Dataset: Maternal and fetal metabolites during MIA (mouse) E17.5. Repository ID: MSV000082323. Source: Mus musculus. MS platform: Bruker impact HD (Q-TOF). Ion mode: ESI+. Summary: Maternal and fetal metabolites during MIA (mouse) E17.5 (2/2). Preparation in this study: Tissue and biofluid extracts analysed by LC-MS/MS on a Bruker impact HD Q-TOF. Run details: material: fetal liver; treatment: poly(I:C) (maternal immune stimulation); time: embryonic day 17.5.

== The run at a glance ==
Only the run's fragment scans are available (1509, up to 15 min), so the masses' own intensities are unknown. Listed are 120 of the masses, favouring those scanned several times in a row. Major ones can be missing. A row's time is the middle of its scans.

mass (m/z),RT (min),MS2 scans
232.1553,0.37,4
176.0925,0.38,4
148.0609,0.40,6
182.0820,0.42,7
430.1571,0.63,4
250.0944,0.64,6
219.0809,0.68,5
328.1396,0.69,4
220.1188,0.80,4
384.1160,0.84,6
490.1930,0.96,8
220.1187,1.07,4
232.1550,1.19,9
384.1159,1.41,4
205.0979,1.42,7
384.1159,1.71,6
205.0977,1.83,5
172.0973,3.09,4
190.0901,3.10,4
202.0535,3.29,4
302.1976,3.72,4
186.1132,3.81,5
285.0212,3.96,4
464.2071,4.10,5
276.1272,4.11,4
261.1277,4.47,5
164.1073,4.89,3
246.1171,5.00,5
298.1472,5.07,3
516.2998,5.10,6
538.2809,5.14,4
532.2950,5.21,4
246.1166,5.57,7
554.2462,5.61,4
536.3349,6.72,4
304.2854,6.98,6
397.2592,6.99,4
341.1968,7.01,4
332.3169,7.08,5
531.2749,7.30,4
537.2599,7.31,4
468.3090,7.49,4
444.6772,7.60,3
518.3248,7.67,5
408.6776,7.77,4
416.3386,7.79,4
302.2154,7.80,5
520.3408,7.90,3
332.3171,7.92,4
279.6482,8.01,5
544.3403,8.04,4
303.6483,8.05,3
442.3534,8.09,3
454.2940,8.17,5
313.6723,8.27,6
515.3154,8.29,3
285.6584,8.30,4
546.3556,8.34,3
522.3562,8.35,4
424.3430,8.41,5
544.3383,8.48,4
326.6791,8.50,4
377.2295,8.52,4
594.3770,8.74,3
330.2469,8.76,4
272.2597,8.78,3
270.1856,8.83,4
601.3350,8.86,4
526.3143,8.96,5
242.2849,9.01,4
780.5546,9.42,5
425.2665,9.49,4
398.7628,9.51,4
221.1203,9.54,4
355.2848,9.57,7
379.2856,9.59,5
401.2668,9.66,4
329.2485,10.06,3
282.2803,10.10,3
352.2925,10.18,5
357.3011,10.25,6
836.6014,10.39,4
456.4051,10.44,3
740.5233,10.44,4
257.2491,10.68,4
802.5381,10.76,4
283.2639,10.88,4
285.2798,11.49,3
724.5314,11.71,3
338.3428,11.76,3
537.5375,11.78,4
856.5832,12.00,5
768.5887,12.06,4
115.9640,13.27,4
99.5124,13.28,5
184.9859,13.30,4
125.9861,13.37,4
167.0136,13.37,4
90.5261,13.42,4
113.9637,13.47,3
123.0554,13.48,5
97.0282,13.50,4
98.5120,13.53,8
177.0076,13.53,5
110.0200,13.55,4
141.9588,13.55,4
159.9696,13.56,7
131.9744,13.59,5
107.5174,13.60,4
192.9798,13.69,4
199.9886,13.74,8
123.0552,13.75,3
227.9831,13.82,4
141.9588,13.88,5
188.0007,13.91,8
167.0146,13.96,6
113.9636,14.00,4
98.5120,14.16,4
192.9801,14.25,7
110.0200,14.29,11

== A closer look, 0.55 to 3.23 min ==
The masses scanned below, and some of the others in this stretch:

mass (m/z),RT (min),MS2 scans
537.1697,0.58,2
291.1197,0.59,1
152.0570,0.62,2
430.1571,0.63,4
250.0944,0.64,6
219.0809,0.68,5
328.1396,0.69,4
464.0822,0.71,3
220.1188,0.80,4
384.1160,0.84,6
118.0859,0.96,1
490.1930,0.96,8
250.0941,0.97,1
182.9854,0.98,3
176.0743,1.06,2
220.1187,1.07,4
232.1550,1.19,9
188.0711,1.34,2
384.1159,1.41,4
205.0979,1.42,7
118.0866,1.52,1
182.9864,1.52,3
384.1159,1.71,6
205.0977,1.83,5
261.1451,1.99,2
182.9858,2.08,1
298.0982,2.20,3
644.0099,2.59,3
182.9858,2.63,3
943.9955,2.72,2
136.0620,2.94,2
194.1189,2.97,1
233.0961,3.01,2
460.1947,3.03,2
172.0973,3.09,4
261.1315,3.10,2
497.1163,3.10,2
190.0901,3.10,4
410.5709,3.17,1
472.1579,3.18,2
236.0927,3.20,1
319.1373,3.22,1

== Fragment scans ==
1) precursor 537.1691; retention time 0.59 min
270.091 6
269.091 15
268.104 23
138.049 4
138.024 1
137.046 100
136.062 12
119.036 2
Ion formula C20H25N8O10+; adduct and structure open. (p = 0.91).
Peaks: 137.046 C5H5N4O+ | 136.062 C5H6N5+

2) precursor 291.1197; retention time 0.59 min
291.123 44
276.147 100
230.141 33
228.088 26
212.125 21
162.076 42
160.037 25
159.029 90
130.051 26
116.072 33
Tentative composition C11H19N2O7+. The call may need more than this one scan.

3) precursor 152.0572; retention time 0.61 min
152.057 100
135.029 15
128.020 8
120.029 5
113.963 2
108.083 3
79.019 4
Tentative composition C5H6N5O+. (p = 0.82).
Peaks: 152.057 C5H6N5O+ (precursor) | 135.029 C5H3N4O+

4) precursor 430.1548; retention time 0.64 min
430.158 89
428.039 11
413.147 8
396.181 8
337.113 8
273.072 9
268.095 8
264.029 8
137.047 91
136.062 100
Ion C16H24N5O9+, likely [M+H]+ of C16H23N5O9; structure open. This scan alone may not settle the call. (p = 0.74).
Peaks: 430.158 C16H24N5O9+ (precursor) | 337.113 C14H17N4O6+ | 273.072 C10H13N2O7+ | 137.047 C5H5N4O+ | 136.062 C5H6N5+

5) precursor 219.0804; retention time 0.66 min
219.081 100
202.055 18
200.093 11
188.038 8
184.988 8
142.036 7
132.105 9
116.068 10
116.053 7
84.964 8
Tentative composition C8H15N2O3S+. The call may need more than this one scan.

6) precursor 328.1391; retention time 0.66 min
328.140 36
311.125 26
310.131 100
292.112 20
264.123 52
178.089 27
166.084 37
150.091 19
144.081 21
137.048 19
Tentative composition C15H22NO7+. (p = 0.56).
Peaks: 328.140 C15H22NO7+ (precursor) | 310.131 C15H20NO6+ | 264.123 C14H18NO4+ | 150.091 C9H12NO+ | 144.081 C10H10N+

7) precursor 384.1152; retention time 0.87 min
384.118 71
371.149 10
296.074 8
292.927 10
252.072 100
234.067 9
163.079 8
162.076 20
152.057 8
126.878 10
Likely S-N6-succinyladenosine, O=C(O)CC(Nc1ncnc2c1ncn2C1OC(CO)C(O)C1O)C(=O)O (C14H17N5O8, [M+H]+). (p = 0.79).
Peaks: 384.118 C14H18N5O8+ (precursor) | 252.072 C9H10N5O4+ | 152.057 C5H6N5O+
Structure candidates for C14H17N5O8 [M+H]+, most likely first: S-N6-succinyladenosine, O=C(O)CC(Nc1ncnc2c1ncn2C1OC(CO)C(O)C1O)C(=O)O, p=79% | other, p=21%

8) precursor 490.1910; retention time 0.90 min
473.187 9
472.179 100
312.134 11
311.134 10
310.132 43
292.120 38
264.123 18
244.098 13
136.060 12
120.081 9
Tentative composition C21H32NO12+. This scan alone may not settle the call. (p = 0.75).
Peaks: 472.179 C21H30NO11+ | 292.120 C15H18NO5+ | 264.123 C14H18NO4+ | 244.098 C14H14NO3+ | 136.060 C4H10NO4+ | 120.081 C8H10N+

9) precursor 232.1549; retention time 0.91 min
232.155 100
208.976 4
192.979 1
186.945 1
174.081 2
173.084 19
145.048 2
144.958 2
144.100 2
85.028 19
Ion formula C11H22NO4+; adduct and structure open.

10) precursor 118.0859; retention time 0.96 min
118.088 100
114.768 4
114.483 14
Tentative composition C5H12NO2+. This scan alone may not settle the call.

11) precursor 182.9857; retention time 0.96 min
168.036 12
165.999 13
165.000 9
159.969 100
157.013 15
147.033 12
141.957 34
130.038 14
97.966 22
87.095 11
Reads as inorganic or metal-containing ion. (p = 0.80)

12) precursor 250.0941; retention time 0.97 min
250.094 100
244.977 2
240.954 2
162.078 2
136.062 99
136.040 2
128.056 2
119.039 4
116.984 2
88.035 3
Ion C10H12N5O3+, likely [M+H]+ of C10H11N5O3; structure open. (p = 0.83).
Peaks: 250.094 C10H12N5O3+ (precursor) | 136.062 C5H6N5+
Structure candidates for C10H11N5O3 [M+H]+, most likely first: Nc1ncnc2c1ncn2C1OC(CO)C=C1O, p=10% | Nc1ncnc2c1ncn2C1C=C(O)C(CO)O1 (in silico), p=6% | Nc1ncnc2c1ncn2C1OC(CO)C2OC21, p=3% | other, p=81%

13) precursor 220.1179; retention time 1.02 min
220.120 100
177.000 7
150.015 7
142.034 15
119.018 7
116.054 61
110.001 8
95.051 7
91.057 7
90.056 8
Ion formula C9H18NO5+; adduct and structure open. This scan alone may not settle the call.

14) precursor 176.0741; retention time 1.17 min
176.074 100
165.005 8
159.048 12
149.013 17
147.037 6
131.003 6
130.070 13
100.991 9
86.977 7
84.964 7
Tentative composition C7H14NO2S+. This scan alone may not settle the call.

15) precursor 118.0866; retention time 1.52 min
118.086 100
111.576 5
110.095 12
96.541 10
Tentative composition C5H12NO2+. This scan alone may not settle the call.

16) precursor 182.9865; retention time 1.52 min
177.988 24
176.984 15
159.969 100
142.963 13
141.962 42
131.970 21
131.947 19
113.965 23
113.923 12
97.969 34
Reads as inorganic or metal-containing ion. This scan alone may not settle the call. (p = 0.78)

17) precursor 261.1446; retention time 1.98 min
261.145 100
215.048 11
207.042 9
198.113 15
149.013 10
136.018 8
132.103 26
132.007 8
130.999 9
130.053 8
Tentative composition C11H21N2O5+. This scan alone may not settle the call.

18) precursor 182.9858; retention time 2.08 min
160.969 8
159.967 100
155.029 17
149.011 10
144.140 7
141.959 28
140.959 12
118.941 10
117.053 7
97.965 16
Reads as inorganic or metal-containing ion. (p = 0.80)

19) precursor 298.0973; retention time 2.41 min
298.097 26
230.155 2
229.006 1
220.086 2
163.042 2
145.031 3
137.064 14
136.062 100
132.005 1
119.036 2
5'-methylthioadenosine, CSCC1OC(n2cnc3c(N)ncnc32)C(O)C1O or a close isomer (C11H15N5O3S, [M+H]+). (p = 0.93). Likely class: 5'-deoxyribonucleosides.
Peaks: 298.097 C11H16N5O3S+ (precursor) | 136.062 C5H6N5+
Structure candidates for C11H15N5O3S [M+H]+, most likely first: 5'-methylthioadenosine, CSCC1OC(n2cnc3c(N)ncnc32)C(O)C1O, p=49% | other, p=51%

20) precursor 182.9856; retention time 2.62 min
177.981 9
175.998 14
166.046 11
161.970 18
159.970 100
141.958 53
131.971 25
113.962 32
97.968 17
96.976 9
Reads as inorganic or metal-containing ion. (p = 0.80)

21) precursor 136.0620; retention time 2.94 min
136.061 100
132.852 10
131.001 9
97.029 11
Tentative composition C5H6N5+.

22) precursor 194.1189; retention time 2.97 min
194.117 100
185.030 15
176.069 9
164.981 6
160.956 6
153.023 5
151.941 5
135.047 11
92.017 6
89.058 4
Tentative composition C11H16NO2+. This scan alone may not settle the call.

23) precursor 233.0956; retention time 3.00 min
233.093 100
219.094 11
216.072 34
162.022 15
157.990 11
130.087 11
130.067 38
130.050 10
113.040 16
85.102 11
Tentative composition C9H17N2O3S+.

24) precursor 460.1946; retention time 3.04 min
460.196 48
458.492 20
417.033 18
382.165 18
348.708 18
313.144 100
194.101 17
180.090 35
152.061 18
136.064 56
[M+H]+ of C20H25N7O6; best candidate, uncertain: 5-methyltetrahydrofolic acid, CN1c2c(nc(N)[nH]c2=O)NCC1CNc1ccc(C(=O)NC(CCC(=O)O)C(=O)O)cc1. (p = 0.56).
Peaks: 460.196 C20H26N7O6+ (precursor) | 382.165 C18H20N7O3+ | 194.101 C7H16NO5+
Structure candidates for C20H25N7O6 [M+H]+, most likely first: 5-methyltetrahydrofolic acid, CN1c2c(nc(N)[nH]c2=O)NCC1CNc1ccc(C(=O)NC(CCC(=O)O)C(=O)O)cc1, p=56% | Nc1nc2c(c(=O)[nH]1)NC(CCNc1ccc(C(=O)NC(CCC(=O)O)C(=O)O)cc1)CN2, p=13% | other, p=31%

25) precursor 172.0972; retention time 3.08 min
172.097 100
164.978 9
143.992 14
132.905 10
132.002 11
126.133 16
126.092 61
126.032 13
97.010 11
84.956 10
Ion C8H14NO3+, likely [M+H]+ of C8H13NO3; structure open.

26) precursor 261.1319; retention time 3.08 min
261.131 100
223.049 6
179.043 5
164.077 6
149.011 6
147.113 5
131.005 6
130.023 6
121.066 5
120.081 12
By mass alone: 121.066 C8H9O+, 120.081 C8H10N+. Commonly read as 120.081 (phenylalanine immonium), though other structures fit.

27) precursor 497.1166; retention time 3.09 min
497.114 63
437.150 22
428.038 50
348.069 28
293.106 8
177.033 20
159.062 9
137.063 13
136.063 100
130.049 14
Tentative composition C18H22N6O9P+. This scan alone may not settle the call. (p = 0.71).
Structure candidates for C18H21N6O9P [M+H]+, most likely first: 2-Amino-3-hydroxy-4-methylbenzoyl-AMP, Cc1ccc(C(=O)OP(=O)(O)OCC2OC(n3cnc4c(N)ncnc43)C(O)C2O)c(N)c1O, p=25% | Cc1ncc(COP(=O)(O)OC2C(CO)OC(n3cnc4c(N)ncnc43)C2O)c(C=O)c1O, p=4% | other, p=71%

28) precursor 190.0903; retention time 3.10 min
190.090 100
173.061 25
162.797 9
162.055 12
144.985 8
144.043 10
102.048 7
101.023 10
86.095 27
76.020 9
Tentative composition C8H16NO2S+. This scan alone may not settle the call.

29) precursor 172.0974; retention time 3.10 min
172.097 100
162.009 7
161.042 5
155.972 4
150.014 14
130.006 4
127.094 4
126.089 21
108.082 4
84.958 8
Tentative composition C8H14NO3+. This scan alone may not settle the call.

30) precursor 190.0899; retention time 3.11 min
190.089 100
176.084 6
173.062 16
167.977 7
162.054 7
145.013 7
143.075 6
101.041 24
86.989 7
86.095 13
Tentative composition C8H16NO2S+.

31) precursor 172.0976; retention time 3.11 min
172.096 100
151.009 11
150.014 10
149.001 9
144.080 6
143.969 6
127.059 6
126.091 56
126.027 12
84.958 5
Tentative composition C8H14NO3+.

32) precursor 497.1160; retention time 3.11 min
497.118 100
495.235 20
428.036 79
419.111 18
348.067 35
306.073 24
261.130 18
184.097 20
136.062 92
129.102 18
Tentative composition C18H22N6O9P+. This scan alone may not settle the call.

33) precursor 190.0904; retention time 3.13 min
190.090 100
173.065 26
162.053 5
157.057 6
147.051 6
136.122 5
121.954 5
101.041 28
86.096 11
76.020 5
Tentative composition C8H16NO2S+. This scan alone may not settle the call.

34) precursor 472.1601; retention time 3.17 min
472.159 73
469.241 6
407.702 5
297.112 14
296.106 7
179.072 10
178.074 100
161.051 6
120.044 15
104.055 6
Tentative composition C20H22N7O7+. (p = 0.56).
Peaks: 472.159 C20H22N7O7+ (precursor) | 120.044 C7H6NO+
Structure candidates for C20H21N7O7 [M+H]+, most likely first: 10-Formyldihydrofolate, Nc1nc2c(c(=O)[nH]1)N=C(CN(C=O)c1ccc(C(=O)NC(CCC(=O)O)C(=O)O)cc1)CN2, p=46% | other, p=54%

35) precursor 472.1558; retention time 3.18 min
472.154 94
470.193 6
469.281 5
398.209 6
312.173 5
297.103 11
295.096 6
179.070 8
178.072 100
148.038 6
Tentative composition C20H22N7O7+. (p = 0.68).
Peaks: 472.154 C20H22N7O7+ (precursor) | 179.070 C10H11O3+
Structure candidates for C20H21N7O7 [M+H]+, most likely first: 10-Formyldihydrofolate, Nc1nc2c(c(=O)[nH]1)N=C(CN(C=O)c1ccc(C(=O)NC(CCC(=O)O)C(=O)O)cc1)CN2, p=46% | other, p=54%

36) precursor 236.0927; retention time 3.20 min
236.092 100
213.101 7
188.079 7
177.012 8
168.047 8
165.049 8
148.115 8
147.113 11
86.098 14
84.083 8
No confident match or formula.

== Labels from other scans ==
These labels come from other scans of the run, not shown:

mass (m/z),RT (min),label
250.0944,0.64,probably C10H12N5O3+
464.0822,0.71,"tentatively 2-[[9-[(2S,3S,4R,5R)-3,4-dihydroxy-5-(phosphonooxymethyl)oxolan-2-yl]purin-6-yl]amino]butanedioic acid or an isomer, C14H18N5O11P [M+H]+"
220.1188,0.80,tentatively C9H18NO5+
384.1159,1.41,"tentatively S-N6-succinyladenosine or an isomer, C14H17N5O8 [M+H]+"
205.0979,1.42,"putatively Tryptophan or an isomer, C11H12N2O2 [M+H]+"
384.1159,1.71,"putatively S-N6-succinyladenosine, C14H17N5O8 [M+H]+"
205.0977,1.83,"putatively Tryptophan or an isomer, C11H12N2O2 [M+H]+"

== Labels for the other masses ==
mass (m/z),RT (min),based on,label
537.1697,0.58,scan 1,C20H25N8O10+
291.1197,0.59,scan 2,tentatively C11H19N2O7+
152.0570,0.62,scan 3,tentatively C5H6N5O+
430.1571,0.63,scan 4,probably C16H23N5O9 [M+H]+
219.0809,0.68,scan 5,tentatively C8H15N2O3S+
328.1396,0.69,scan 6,tentatively C15H22NO7+
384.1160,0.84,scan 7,"likely S-N6-succinyladenosine, C14H17N5O8 [M+H]+"
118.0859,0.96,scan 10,tentatively C5H12NO2+
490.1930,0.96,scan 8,tentatively C21H32NO12+
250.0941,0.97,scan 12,probably C10H11N5O3 [M+H]+
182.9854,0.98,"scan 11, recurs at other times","probably an inorganic or metal-containing ion (perhaps background, or a peak's tail)"
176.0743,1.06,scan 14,tentatively C7H14NO2S+
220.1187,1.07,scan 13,probably C9H18NO5+
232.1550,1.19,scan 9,probably C11H22NO4+
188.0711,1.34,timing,probably [M+H-NH3]+ of the molecule that gives 205.0979 (putatively Tryptophan or an isomer)
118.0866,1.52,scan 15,tentatively C5H12NO2+
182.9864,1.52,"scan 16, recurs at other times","probably an inorganic or metal-containing ion (perhaps background, or a peak's tail)"
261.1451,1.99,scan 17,tentatively C11H21N2O5+
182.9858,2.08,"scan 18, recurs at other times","probably an inorganic or metal-containing ion (perhaps background, or a peak's tail)"
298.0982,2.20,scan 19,"5'-methylthioadenosine or an isomer, C11H15N5O3S [M+H]+"
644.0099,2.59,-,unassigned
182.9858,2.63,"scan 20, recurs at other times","probably an inorganic or metal-containing ion (perhaps background, or a peak's tail)"
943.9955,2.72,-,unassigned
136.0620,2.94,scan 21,tentatively C5H6N5+
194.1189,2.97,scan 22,tentatively C11H16NO2+
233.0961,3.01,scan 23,tentatively C9H17N2O3S+
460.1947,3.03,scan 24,"tentatively 5-methyltetrahydrofolic acid, C20H25N7O6 [M+H]+"
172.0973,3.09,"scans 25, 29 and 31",probably C8H13NO3 [M+H]+
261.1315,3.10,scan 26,unassigned
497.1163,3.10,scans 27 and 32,tentatively C18H22N6O9P+
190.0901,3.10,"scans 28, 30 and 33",tentatively C8H16NO2S+
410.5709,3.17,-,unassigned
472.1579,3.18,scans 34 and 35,tentatively C20H22N7O7+
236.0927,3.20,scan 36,unassigned
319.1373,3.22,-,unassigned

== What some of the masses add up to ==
- At 1.42 min, 2 masses probably come from one molecule, putatively Tryptophan or an isomer (C11H12N2O2): 205.0979 [M+H]+ and 188.0711 [M+H-NH3]+.